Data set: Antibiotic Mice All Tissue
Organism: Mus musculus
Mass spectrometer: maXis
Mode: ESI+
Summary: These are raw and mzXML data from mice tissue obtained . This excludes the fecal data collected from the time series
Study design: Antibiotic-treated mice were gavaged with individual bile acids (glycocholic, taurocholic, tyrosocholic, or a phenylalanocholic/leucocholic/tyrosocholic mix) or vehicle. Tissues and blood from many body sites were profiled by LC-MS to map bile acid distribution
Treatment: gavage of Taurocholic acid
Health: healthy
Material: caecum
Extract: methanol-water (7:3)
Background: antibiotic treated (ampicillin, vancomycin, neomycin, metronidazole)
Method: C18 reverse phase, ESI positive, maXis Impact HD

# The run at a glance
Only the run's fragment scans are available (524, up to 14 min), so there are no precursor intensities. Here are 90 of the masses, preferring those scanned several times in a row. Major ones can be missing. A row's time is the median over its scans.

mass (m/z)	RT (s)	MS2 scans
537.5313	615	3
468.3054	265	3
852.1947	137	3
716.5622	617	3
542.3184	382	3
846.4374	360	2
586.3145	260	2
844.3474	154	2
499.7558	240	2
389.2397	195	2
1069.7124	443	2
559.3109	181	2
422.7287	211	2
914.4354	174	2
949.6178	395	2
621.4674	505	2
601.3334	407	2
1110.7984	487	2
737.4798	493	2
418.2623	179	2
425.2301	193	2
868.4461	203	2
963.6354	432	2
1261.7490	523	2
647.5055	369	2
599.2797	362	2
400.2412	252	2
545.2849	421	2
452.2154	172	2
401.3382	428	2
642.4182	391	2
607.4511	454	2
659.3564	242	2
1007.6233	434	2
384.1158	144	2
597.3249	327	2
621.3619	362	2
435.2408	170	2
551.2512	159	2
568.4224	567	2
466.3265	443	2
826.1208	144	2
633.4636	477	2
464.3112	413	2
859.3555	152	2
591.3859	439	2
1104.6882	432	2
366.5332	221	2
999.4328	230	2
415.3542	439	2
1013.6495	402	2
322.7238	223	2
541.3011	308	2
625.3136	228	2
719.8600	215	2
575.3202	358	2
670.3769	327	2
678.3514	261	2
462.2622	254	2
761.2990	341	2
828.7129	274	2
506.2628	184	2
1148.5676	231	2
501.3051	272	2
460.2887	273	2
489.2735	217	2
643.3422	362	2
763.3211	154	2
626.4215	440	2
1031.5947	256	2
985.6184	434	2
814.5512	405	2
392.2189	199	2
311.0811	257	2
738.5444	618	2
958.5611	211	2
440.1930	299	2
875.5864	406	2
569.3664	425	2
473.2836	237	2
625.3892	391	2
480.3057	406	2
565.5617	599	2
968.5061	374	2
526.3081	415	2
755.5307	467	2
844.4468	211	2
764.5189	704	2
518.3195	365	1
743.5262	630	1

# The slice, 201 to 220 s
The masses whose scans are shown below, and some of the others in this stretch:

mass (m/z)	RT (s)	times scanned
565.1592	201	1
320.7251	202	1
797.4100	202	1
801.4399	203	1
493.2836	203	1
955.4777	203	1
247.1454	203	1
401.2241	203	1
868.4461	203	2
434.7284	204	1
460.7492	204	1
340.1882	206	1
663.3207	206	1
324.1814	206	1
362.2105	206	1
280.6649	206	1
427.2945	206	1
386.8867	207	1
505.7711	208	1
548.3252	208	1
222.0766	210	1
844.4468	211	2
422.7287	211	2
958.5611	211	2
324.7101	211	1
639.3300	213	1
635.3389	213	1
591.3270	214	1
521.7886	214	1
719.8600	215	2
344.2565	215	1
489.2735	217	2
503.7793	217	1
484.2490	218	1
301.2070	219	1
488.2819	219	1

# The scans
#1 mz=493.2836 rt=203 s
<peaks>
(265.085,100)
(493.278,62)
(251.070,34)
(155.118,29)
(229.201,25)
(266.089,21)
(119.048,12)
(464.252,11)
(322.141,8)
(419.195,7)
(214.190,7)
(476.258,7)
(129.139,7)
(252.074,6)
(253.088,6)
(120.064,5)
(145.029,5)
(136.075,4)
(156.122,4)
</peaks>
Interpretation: Tentatively O=C1C2c3cc(ccc3OC2c2ccc(O)cc2)C2CC(O)=NCCCN1CCCCNCCCN2 or a related isomer (C28H36N4O4, [M+H]+).
Peak assignments:
- 493.278 C28H37N4O4+ (precursor)
- 464.252 C27H34N3O4+ loss of CH3N
- 419.195 C25H27N2O4+ loss of C3H10N2
- 265.085 C17H13O3+
- 251.070 C16H11O3+
- 229.201 C11H25N4O+
- 214.190 C11H24N3O+
- 155.118 C8H15N2O+
- 145.029 C9H5O2+
- 136.075 C8H10NO+
- 129.139 C7H17N2+
- 119.048 C8H7O+
Possible structures for C28H36N4O4 [M+H]+ (probability):
- O=C1C2c3cc(ccc3OC2c2ccc(O)cc2)C2CC(O)=NCCCN1CCCCNCCCN2: 35%
- O=C1CC2NCCCNCCCCN(CCCN1)C(=O)C=Cc1ccc(O)c(c1)Oc1ccc2cc1: 12%
- O=C1CC2NCCCNCCCCN(CCCN1)C(=O)C1c3c(cccc32)OC1c1ccc(O)cc1: 11%
- O=C1CC2NCCCCNCCCN(CCCN1)C(=O)C1c3cc2ccc3OC1c1ccc(O)cc1: 6%
- not listed: 36%

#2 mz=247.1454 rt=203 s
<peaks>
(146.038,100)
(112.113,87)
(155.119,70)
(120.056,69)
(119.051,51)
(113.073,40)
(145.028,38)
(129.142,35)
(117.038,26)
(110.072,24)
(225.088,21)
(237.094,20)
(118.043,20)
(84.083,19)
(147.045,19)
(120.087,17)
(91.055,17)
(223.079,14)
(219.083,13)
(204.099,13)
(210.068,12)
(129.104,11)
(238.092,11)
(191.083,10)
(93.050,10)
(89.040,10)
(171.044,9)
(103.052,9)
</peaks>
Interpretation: Losses from the precursor: C4H8 to 191.083. Small ions: 89.040 C7H5+.

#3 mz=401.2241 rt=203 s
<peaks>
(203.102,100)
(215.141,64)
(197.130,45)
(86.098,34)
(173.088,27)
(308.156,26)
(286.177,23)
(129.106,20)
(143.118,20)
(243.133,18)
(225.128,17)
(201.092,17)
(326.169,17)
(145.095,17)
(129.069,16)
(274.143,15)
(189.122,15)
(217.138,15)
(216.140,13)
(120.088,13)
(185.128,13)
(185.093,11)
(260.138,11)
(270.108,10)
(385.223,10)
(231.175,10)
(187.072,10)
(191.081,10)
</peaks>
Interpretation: Small ions: 143.118 C7H15N2O+, 129.069 C10H9+.

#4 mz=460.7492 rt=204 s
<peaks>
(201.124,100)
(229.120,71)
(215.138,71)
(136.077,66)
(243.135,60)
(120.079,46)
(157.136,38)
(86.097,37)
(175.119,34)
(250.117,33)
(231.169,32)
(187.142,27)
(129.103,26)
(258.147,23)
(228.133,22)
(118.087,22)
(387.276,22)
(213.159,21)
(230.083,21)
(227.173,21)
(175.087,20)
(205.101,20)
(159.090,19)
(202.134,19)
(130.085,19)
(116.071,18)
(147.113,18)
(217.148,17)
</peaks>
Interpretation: Small ions: 129.103 C6H13N2O+, 116.071 C5H10NO2+, 86.097 C5H12N+. Often a marker: 86.097 (leucine or isoleucine immonium); isomers are possible.

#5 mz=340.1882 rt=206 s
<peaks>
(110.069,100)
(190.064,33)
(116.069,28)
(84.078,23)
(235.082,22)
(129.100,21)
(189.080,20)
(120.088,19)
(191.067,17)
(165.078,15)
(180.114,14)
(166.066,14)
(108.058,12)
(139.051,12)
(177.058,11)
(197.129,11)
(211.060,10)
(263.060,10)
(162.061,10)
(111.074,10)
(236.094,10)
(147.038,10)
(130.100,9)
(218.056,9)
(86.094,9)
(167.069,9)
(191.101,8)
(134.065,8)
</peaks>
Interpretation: Tentative composition C16H26N3O5+. A better scan would help confirm this.

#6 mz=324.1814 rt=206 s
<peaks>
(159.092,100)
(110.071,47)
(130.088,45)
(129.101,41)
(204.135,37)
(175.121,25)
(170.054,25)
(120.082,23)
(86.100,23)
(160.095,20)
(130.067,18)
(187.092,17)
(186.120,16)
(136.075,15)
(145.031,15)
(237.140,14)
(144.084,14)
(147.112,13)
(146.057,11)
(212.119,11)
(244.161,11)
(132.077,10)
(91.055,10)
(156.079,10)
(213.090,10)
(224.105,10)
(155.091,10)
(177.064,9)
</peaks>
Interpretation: Small ions: 120.082 C8H10N+, 91.055 C7H7+. Often a marker: 120.082 (phenylalanine immonium); isomers are possible.

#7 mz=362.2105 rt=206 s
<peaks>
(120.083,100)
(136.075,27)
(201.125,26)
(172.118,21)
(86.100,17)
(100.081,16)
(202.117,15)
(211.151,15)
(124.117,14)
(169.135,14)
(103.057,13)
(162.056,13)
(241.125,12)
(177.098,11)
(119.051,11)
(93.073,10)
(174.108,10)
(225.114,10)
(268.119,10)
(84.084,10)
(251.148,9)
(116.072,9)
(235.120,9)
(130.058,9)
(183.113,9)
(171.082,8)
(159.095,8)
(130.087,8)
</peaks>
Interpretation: Small ions: 172.118 C6H14N5O+, 130.087 C6H12NO2+.

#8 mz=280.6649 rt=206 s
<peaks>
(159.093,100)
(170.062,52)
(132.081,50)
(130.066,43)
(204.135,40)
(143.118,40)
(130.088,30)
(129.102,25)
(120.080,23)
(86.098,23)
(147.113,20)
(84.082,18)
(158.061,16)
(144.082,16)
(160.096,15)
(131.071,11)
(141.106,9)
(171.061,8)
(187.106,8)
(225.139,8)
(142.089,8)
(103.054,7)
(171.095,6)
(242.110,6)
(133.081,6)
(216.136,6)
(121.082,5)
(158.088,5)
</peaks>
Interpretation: No confident match or formula.

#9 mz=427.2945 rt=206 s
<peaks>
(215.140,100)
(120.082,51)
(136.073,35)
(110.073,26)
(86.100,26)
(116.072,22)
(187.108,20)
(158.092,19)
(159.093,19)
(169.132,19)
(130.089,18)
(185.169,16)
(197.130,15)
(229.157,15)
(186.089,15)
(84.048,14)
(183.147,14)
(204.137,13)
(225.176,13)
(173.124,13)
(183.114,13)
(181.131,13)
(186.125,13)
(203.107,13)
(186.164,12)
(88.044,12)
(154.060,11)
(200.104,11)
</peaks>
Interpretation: Small ions: 120.082 C8H10N+, 116.072 C5H10NO2+. Often a marker: 120.082 (phenylalanine immonium); isomers are possible.

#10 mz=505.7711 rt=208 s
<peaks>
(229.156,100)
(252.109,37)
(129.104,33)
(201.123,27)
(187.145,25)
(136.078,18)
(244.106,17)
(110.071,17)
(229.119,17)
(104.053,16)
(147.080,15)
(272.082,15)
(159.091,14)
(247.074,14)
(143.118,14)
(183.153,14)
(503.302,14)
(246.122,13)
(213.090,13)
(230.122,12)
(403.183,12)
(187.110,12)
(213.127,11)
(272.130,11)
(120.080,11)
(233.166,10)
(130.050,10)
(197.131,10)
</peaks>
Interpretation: Small ions: 159.091 C10H11N2+, 130.050 C5H8NO3+, 120.080 C8H10N+.

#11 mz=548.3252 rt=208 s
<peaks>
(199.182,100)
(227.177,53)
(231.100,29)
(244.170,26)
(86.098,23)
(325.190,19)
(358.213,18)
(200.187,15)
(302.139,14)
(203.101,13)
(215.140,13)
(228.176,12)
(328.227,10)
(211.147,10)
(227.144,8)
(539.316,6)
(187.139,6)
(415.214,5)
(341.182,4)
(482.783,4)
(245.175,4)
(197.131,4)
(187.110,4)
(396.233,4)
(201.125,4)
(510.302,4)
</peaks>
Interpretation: Tentative composition C27H50NO8S+. The call may need more than this one scan. Some main peaks are unassigned, so the spectrum may be mixed.

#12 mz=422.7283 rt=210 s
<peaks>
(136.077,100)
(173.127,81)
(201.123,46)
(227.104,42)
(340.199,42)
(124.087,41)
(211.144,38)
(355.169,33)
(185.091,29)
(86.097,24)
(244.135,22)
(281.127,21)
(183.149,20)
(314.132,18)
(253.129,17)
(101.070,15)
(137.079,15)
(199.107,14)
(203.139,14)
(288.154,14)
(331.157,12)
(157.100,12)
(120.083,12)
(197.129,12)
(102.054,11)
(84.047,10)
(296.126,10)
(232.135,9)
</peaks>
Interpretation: Small ions: 102.054 C4H8NO2+, 101.070 C4H9N2O+, 86.097 C5H12N+. Often a marker: 86.097 (leucine or isoleucine immonium); isomers are possible.

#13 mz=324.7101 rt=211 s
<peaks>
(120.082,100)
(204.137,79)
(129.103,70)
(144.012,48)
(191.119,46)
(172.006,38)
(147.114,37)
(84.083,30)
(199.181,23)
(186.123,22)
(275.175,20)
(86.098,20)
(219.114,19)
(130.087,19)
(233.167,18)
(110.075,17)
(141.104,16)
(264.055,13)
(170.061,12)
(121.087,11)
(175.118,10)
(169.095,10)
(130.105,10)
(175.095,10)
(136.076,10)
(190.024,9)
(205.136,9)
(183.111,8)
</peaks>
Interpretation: Small ions: 120.082 C8H10N+. Often a marker: 120.082 (phenylalanine immonium); isomers are possible.

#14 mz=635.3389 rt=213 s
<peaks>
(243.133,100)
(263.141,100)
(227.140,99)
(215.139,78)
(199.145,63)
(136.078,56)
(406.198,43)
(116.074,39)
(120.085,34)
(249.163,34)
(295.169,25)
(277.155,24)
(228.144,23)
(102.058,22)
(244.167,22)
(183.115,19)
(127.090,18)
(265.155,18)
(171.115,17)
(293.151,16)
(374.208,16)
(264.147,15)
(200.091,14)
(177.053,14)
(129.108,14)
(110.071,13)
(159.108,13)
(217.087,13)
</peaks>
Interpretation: Tentative composition C30H47N6O9+. The call may need more than this one scan.
Peak assignments:
- 406.198 C20H28N3O6+
- 374.208 C20H28N3O4+
- 295.169 C20H23O2+
- 277.155 C15H21N2O3+
- 265.155 C14H21N2O3+
- 264.147 C17H18N3+
- 249.163 C19H21+
- 227.140 C11H19N2O3+
- 217.087 C13H13O3+
- 215.139 C10H19N2O3+
- 199.145 C10H19N2O2+
- 110.071 C5H8N3+

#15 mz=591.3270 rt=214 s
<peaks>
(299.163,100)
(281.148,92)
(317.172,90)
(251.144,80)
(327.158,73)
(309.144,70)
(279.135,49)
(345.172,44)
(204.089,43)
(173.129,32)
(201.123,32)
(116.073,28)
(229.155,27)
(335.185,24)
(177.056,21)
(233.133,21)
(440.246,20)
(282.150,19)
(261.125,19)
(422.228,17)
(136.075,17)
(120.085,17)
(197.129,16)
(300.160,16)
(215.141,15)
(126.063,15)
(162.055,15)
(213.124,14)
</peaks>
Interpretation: C26H47N4O11+; most likely C26H46N4O11 as [M+H]+. No structure assigned.
Peak assignments:
- 440.246 C19H38NO10+
- 345.172 C13H29O10+
- 335.185 C19H27O5+
- 309.144 C15H21N2O5+
- 300.160 C18H22NO3+
- 299.163 C19H23O3+
- 281.148 C14H21N2O4+
- 279.135 C14H19N2O4+
- 251.144 C18H19O+
- 233.133 C18H17+
- 229.155 C11H21N2O3+
- 215.141 C13H17N3+•
- 213.124 C10H17N2O3+
- 204.089 C11H12N2O2+•
- 201.123 C9H17N2O3+
- 197.129 C10H17N2O2+
- 177.056 C13H7N+•
- 173.129 C8H17N2O2+
- 162.055 C9H8NO2+
- 136.075 C8H10NO+

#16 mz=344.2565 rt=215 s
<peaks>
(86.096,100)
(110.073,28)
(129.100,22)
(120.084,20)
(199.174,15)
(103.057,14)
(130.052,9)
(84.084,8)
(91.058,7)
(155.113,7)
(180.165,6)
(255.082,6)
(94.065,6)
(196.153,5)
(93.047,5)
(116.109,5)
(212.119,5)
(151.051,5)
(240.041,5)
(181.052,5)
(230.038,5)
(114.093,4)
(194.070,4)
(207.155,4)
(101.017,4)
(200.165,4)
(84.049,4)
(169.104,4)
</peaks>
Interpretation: Tentative composition C22H34NO2+.
Peak assignments:
- 200.165 C11H22NO2+
- 94.065 C6H8N+
- 86.096 C5H12N+

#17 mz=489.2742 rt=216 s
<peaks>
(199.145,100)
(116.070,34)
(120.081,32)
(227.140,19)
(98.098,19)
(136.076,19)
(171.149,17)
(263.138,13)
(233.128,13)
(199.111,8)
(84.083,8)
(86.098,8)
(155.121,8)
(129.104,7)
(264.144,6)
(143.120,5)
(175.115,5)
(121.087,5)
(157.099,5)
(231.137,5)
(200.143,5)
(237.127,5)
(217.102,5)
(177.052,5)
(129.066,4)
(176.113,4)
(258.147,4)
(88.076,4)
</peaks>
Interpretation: Tentative composition C25H37N4O6+.
Peak assignments:
- 263.138 C14H19N2O3+
- 237.127 C17H17O+
- 233.128 C13H17N2O2+
- 231.137 C15H19O2+
- 227.140 C11H19N2O3+
- 217.102 C17H13+
- 200.143 C14H18N+
- 199.145 C10H19N2O2+
- 199.111 C14H15O+
- 171.149 C9H19N2O+
- 136.076 C8H10NO+
- 129.066 C5H9N2O2+
- 120.081 C8H10N+
- 116.070 C5H10NO2+
- 88.076 C4H10NO+

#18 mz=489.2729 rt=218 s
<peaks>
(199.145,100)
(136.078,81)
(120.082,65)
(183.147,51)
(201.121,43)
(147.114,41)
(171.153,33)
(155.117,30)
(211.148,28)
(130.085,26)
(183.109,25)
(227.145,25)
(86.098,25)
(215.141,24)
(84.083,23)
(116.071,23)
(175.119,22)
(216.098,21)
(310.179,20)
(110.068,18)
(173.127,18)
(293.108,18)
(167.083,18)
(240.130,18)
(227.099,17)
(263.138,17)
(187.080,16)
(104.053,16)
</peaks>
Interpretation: Tentative composition C25H37N4O6+. A better scan would help confirm this.
Peak assignments:
- 310.179 C20H24NO2+
- 263.138 C14H19N2O3+
- 227.099 C5H15N4O6+
- 216.098 C8H14N3O4+
- 211.148 C16H19+
- 199.145 C10H19N2O2+
- 183.147 C10H19N2O+
- 183.109 C4H15N4O4+
- 175.119 C6H15N4O2+
- 155.117 C8H15N2O+
- 147.114 C6H15N2O2+
- 116.071 C5H10NO2+

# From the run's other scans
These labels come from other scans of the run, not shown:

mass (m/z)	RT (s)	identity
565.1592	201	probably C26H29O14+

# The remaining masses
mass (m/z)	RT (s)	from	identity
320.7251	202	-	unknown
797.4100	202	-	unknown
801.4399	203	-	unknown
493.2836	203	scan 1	tentatively O=C1C2c3cc(ccc3OC2c2ccc(O)cc2)C2CC(O)=NCCCN1CCCCNCCCN2 or an isomer, C28H36N4O4 [M+H]+
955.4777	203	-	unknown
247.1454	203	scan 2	unknown
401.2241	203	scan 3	unknown
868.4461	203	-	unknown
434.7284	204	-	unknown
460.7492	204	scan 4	unknown
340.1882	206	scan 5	tentatively C16H26N3O5+
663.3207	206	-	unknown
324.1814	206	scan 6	unknown
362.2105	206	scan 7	unknown
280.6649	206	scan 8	unknown
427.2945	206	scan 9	unknown
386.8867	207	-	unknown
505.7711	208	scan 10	unknown
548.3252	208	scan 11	tentatively C27H50NO8S+ (the spectrum may be mixed)
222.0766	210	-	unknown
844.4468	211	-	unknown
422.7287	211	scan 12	unknown
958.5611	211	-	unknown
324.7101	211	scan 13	unknown
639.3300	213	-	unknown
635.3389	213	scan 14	tentatively C30H47N6O9+
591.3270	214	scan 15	probably C26H46N4O11 [M+H]+
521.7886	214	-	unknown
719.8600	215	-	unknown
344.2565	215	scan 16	tentatively C22H34NO2+
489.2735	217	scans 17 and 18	tentatively C25H37N4O6+
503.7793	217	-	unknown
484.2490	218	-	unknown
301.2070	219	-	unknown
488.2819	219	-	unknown